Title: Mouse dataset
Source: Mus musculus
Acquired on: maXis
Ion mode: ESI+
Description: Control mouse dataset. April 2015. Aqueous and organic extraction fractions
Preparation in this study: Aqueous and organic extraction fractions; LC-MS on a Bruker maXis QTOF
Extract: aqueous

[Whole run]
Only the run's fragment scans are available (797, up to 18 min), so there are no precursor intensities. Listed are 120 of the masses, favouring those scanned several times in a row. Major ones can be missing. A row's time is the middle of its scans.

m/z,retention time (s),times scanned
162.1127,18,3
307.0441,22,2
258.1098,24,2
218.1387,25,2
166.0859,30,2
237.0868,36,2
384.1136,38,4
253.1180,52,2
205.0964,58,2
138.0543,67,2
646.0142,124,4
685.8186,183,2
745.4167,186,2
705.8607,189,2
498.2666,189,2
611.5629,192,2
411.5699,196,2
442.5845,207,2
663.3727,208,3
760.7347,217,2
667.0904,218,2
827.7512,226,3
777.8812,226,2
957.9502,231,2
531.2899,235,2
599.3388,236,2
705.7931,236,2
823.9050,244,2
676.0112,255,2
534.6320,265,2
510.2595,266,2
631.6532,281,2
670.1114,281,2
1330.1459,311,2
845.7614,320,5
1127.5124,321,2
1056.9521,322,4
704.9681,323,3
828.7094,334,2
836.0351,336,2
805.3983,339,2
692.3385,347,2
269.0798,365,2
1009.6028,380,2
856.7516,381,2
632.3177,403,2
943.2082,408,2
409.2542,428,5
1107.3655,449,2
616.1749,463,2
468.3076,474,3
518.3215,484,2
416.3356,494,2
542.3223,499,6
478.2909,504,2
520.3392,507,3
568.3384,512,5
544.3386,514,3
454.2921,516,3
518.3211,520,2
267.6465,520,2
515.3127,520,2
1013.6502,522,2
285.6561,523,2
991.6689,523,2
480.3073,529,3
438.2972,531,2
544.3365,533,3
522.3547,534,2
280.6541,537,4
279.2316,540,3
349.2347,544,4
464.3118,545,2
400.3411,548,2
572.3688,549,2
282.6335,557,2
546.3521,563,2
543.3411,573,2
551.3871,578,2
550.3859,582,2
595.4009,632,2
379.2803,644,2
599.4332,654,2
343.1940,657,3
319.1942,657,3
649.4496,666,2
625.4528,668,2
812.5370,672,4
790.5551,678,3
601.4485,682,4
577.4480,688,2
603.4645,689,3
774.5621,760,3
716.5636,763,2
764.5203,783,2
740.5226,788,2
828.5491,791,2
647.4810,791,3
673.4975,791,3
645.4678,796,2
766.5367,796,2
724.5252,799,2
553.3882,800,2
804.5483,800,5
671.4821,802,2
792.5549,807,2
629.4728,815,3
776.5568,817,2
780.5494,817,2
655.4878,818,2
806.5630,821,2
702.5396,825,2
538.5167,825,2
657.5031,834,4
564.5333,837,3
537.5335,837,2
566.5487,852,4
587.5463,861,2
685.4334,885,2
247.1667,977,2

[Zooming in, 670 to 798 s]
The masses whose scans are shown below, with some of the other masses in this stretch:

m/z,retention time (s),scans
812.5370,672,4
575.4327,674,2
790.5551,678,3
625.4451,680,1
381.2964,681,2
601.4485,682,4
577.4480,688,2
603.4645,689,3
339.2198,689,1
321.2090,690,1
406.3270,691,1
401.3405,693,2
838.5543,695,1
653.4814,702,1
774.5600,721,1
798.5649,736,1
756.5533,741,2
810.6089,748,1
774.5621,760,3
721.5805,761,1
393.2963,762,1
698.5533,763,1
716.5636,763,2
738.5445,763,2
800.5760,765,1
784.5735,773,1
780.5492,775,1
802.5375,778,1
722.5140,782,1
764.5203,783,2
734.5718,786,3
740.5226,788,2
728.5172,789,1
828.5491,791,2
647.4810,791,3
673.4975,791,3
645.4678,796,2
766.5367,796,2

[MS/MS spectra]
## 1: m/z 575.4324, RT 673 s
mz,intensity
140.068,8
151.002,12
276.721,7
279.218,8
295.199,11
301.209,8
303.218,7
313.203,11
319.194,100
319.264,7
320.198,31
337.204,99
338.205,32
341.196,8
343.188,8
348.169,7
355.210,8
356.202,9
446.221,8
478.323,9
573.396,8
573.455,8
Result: Best ion formula, uncertain: C35H59O6+. This scan alone may not settle the call.

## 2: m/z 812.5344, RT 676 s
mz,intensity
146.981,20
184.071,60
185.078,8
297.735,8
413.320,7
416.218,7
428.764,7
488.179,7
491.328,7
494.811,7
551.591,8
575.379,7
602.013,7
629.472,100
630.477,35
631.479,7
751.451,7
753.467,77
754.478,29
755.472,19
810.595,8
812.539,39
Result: Best ion formula, uncertain: C44H79NO10P+. This scan alone may not settle the call.
Peaks:
184.071 = C5H15NO4P+
413.320 = C31H41+
491.328 = C29H48O4P+
753.467 = C41H70O10P+
754.478 = C41H71O10P+•
812.539 = precursor

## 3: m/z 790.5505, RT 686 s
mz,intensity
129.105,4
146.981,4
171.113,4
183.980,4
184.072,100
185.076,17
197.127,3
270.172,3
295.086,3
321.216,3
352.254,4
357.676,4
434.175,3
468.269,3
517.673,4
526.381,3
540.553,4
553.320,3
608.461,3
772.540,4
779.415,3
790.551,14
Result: Best ion formula, uncertain: C42H81NO10P+. This scan alone may not settle the call.
Peaks:
184.072 = C5H15NO4P+
790.551 = precursor

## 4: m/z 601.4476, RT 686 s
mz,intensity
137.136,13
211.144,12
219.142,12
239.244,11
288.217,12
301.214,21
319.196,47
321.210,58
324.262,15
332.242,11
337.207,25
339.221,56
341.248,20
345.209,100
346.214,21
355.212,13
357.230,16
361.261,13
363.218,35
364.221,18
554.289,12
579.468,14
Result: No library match. No formula scored well.

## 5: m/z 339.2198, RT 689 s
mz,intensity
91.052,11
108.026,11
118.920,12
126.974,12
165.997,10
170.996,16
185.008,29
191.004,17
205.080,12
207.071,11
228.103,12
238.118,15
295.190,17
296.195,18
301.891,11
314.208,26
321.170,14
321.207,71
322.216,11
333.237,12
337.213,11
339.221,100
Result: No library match. No formula scored well. Mass differences fit H2O to 321.207.

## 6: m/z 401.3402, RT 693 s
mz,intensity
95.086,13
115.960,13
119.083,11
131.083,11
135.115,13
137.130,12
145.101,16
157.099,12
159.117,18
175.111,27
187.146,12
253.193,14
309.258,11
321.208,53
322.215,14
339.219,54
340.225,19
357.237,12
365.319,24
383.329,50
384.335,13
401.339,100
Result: Composition C27H45O2+; not identified further.

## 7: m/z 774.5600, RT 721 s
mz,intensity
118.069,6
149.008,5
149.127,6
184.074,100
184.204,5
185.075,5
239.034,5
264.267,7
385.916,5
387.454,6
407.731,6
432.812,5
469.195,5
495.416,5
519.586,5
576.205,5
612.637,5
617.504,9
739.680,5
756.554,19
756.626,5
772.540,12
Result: Likely the lipid PC 34:2;O (C42H80NO9P, [M+H]+).
Peaks:
149.008 = C4H5O6+
184.204 = C12H26N+
264.267 = C18H34N+
495.416 = C27H60O5P+
519.586 = C37H75+
617.504 = C39H70O3P+
756.554 = C42H79NO8P+

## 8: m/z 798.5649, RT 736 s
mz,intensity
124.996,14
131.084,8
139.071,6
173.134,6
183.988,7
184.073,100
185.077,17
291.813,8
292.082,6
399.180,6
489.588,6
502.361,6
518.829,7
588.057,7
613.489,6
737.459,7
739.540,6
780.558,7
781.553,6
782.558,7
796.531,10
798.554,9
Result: Ion C44H81NO9P+, likely [M+H]+ of C44H80NO9P; structure open.
Peaks:
131.084 = C10H11+
184.073 = C5H15NO4P+
292.082 = C14H14NO6+
502.361 = C27H53NO5P+
613.489 = C36H70O5P+
798.554 = precursor

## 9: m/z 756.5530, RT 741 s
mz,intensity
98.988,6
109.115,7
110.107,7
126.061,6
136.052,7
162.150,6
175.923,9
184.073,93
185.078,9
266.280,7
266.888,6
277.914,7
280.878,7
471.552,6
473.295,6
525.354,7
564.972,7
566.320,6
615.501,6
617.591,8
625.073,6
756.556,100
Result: Ion C42H79NO8P+, likely [M+H]+ of C42H78NO8P; structure open.

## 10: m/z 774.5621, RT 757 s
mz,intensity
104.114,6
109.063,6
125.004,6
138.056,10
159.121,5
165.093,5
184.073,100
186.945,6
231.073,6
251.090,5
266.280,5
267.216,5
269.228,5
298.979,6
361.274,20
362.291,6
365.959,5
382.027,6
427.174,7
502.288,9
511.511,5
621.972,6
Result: Likely the lipid PC 34:2;O (C42H80NO9P, [M+H]+).
Peaks:
109.063 = C7H9O+
251.090 = C13H15O5+
502.288 = C25H45NO7P+

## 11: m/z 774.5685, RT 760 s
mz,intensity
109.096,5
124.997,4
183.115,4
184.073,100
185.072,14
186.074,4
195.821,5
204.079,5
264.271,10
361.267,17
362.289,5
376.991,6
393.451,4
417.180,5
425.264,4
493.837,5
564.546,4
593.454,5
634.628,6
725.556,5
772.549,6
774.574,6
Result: Tentatively the lipid PC 34:2;O (C42H80NO9P, [M+H]+). This scan alone may not settle the call.
Peaks:
184.073 = C5H15NO4P+
204.079 = C15H10N+
362.289 = C19H40NO5+
564.546 = C40H70N+

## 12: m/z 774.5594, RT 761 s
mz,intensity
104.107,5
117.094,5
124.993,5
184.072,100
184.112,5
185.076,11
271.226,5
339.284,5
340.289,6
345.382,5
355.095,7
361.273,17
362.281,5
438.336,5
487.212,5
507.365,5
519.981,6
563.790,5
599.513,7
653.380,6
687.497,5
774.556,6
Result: Likely the lipid PC 34:2;O (C42H80NO9P, [M+H]+).
Peaks:
104.107 = C5H14NO+
184.072 = C5H15NO4P+
271.226 = C16H31O3+
361.273 = C23H37O3+
507.365 = C30H51O6+
599.513 = C36H72O4P+
774.556 = precursor

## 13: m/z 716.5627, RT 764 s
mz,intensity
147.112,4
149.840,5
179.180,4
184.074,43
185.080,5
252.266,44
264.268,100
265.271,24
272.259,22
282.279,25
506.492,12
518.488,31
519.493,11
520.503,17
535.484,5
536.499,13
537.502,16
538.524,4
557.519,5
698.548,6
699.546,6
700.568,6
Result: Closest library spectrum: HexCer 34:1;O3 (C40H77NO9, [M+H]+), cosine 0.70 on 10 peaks; too weak to name it. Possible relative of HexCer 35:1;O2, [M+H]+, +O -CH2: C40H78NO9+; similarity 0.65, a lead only. Tentative formulas, best first: C40H79NO7P+ 0.17. Mass differences fit C6H12O6 to 536.499.

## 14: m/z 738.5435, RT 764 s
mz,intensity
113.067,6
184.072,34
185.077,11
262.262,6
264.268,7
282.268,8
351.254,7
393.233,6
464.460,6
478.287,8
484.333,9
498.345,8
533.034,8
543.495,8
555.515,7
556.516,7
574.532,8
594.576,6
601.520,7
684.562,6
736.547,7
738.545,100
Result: Level 3: PC O-34:5 | C42H76NO7P | [M+H]+. Only the total of carbons and double bonds is known.
Peaks:
184.072 = C5H15NO4P+
264.268 = C18H34N+
351.254 = C24H33NO+•
478.287 = C23H45NO7P+
484.333 = C23H51NO7P+
498.345 = C28H51O5P+•
738.545 = precursor

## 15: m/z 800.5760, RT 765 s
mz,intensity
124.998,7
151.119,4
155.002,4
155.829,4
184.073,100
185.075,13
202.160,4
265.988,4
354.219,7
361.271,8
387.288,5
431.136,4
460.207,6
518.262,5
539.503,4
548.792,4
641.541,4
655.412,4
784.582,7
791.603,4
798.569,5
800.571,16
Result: Likely the lipid PC 36:3;O (C44H82NO9P, [M+H]+).
Peaks:
124.998 = C2H6O4P+
184.073 = C5H15NO4P+
361.271 = C23H37O3+
387.288 = C25H39O3+
460.207 = C21H35NO8P+

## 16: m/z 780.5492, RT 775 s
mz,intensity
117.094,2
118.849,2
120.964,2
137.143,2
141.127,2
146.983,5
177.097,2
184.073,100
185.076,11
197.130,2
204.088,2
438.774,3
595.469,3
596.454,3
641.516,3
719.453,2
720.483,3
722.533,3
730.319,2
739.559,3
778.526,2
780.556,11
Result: Ion C44H79NO8P+, likely [M+H]+ of C44H78NO8P; structure open. Class: Glycerophospholipids. This scan alone may not settle the call.
Peaks:
146.983 = C4H4O4P+
184.073 = C5H15NO4P+
780.556 = precursor

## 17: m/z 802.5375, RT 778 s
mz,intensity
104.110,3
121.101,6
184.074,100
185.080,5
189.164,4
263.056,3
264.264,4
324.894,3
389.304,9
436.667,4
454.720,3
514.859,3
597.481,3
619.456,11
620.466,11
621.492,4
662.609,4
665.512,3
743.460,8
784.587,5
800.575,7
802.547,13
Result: Appears at about the same time as scan 16, and the two masses fit one molecule, C44H78NO8P, as [M+H]+ there and [M+Na]+ here. From this scan alone: Best ion formula, uncertain: C46H77NO8P+. Class: Glycerophospholipids.
Peaks:
121.101 = C9H13+
389.304 = C25H41O3+
620.466 = C40H62NO4+
743.460 = C43H68O8P+

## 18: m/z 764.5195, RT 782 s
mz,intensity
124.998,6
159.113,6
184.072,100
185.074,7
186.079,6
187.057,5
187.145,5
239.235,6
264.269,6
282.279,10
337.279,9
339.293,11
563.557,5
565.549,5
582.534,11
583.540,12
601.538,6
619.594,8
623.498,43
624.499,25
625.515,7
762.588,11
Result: Composition C43H75NO8P+; not identified further.
Peaks:
124.998 = C2H6O4P+
184.072 = C5H15NO4P+
187.145 = C14H19+
239.235 = C16H31O+
264.269 = C18H34N+
282.279 = C18H36NO+
583.540 = C40H71O2+
625.515 = C41H69O4+

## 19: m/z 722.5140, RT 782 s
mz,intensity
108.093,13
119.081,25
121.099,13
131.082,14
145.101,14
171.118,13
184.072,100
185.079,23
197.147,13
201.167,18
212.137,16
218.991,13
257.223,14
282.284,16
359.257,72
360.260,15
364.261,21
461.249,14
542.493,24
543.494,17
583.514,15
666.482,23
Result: Best ion formula, uncertain: C41H73NO7P+.

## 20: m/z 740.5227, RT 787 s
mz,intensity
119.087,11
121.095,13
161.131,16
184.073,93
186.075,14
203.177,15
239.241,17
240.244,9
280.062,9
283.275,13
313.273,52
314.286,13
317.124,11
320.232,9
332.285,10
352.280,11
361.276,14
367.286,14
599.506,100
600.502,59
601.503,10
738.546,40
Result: Composition C41H75NO8P+; not identified further. Class: Glycerophospholipids.
Peaks:
161.131 = C12H17+
186.075 = C8H12NO4+
203.177 = C15H23+
313.273 = C19H37O3+
320.232 = C16H35NO3P+
352.280 = C21H38NO3+
361.276 = C26H35N+•
367.286 = C25H37NO+•

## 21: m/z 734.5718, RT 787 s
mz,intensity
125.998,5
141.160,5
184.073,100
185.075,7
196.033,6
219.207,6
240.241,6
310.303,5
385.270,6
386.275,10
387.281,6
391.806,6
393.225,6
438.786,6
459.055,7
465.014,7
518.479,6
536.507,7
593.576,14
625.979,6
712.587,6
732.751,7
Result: [M+H]+ of PC 32:0, C40H80NO8P (rule-based lipid annotation).
Peaks:
184.073 = C5H15NO4P+

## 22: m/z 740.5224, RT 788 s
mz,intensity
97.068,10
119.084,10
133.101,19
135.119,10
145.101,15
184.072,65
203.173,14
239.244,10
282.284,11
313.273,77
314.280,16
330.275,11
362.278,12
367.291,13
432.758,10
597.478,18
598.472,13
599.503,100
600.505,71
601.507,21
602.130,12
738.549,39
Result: Composition C41H75NO8P+; not identified further.
Peaks:
119.084 = C9H11+
133.101 = C10H13+
145.101 = C11H13+
184.072 = C5H15NO4P+
313.273 = C19H37O3+
314.280 = C22H36N+
330.275 = C22H36NO+
362.278 = C19H41NO3P+
599.503 = C39H67O4+
600.505 = C35H71NO4P+

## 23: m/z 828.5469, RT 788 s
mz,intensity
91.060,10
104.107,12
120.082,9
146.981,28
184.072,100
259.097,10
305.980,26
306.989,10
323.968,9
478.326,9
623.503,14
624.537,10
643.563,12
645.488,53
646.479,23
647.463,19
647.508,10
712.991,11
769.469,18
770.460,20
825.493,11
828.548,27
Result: Composition C46H80NNaO8P+; not identified further. This scan alone may not settle the call.
Peaks:
104.107 = C5H14NO+
146.981 = C2H5NaO4P+
645.488 = C43H65O4+
769.469 = C43H71NaO8P+
828.548 = precursor

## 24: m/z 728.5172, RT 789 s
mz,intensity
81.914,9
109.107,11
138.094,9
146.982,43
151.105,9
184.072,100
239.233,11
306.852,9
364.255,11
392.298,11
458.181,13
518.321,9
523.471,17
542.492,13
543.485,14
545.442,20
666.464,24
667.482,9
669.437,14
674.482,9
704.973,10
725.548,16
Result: Likely the lipid PC 32:3 (C40H74NO8P, [M+H]+). This scan alone may not settle the call.
Peaks:
184.072 = C5H15NO4P+
239.233 = C16H31O+
518.321 = C26H49NO7P+
542.492 = C36H64NO2+
543.485 = C33H68O3P+
674.482 = C40H69NO5P+

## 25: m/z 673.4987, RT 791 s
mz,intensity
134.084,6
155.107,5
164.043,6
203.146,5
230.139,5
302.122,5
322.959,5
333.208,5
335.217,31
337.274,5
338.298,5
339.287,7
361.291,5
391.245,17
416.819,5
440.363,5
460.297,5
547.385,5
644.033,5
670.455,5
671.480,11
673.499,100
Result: Best ion formula, uncertain: C39H70NaO7+. This spectrum alone may not be enough to confirm it.

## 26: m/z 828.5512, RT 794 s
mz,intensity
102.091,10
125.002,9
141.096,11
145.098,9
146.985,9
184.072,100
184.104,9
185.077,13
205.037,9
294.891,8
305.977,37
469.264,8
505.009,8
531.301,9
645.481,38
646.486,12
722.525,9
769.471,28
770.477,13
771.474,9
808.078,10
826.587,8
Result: Ion C48H79NO8P+, likely [M+H]+ of C48H78NO8P; structure open.
Peaks:
102.091 = C5H12NO+
184.072 = C5H15NO4P+
531.301 = C27H48O8P+
722.525 = C45H73NO4P+
769.471 = C45H70O8P+
770.477 = C45H71O8P+•

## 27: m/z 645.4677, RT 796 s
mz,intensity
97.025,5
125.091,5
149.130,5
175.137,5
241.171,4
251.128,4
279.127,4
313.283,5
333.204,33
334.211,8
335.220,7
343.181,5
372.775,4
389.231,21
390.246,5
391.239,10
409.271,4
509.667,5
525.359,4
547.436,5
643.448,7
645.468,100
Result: Best ion formula, uncertain: C37H66NaO7+.

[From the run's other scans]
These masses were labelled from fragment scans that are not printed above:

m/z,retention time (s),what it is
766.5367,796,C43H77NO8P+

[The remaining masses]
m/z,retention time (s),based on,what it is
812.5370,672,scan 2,tentatively C44H79NO10P+
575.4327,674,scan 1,tentatively C35H59O6+
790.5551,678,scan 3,tentatively C42H81NO10P+
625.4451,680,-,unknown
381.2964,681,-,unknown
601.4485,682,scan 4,unknown
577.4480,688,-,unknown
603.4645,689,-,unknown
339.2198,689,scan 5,unknown
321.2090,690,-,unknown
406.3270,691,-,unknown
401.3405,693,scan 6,probably C27H45O2+
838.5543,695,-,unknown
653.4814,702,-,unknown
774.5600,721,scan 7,"likely PC 34:2;O, C42H80NO9P [M+H]+"
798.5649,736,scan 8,probably C44H80NO9P [M+H]+
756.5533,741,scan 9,probably C42H78NO8P [M+H]+
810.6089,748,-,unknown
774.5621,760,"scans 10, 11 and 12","likely PC 34:2;O, C42H80NO9P [M+H]+"
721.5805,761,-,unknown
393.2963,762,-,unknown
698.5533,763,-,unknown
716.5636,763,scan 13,unknown
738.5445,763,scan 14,"PC O-34:5, C42H76NO7P [M+H]+"
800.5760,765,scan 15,"likely PC 36:3;O, C44H82NO9P [M+H]+"
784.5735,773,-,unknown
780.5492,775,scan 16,probably C44H78NO8P [M+H]+
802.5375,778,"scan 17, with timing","tentatively C46H77NO8P+, though it may just be [M+Na]+ of the molecule that gives 780.5492 (C44H78NO8P)"
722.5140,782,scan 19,tentatively C41H73NO7P+
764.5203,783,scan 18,C43H75NO8P+
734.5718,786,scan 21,"PC 32:0, C40H80NO8P [M+H]+"
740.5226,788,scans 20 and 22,C41H75NO8P+
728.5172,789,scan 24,"likely PC 32:3, C40H74NO8P [M+H]+"
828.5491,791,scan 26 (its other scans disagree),probably C48H78NO8P [M+H]+
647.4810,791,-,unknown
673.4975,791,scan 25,tentatively C39H70NaO7+
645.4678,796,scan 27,tentatively C37H66NaO7+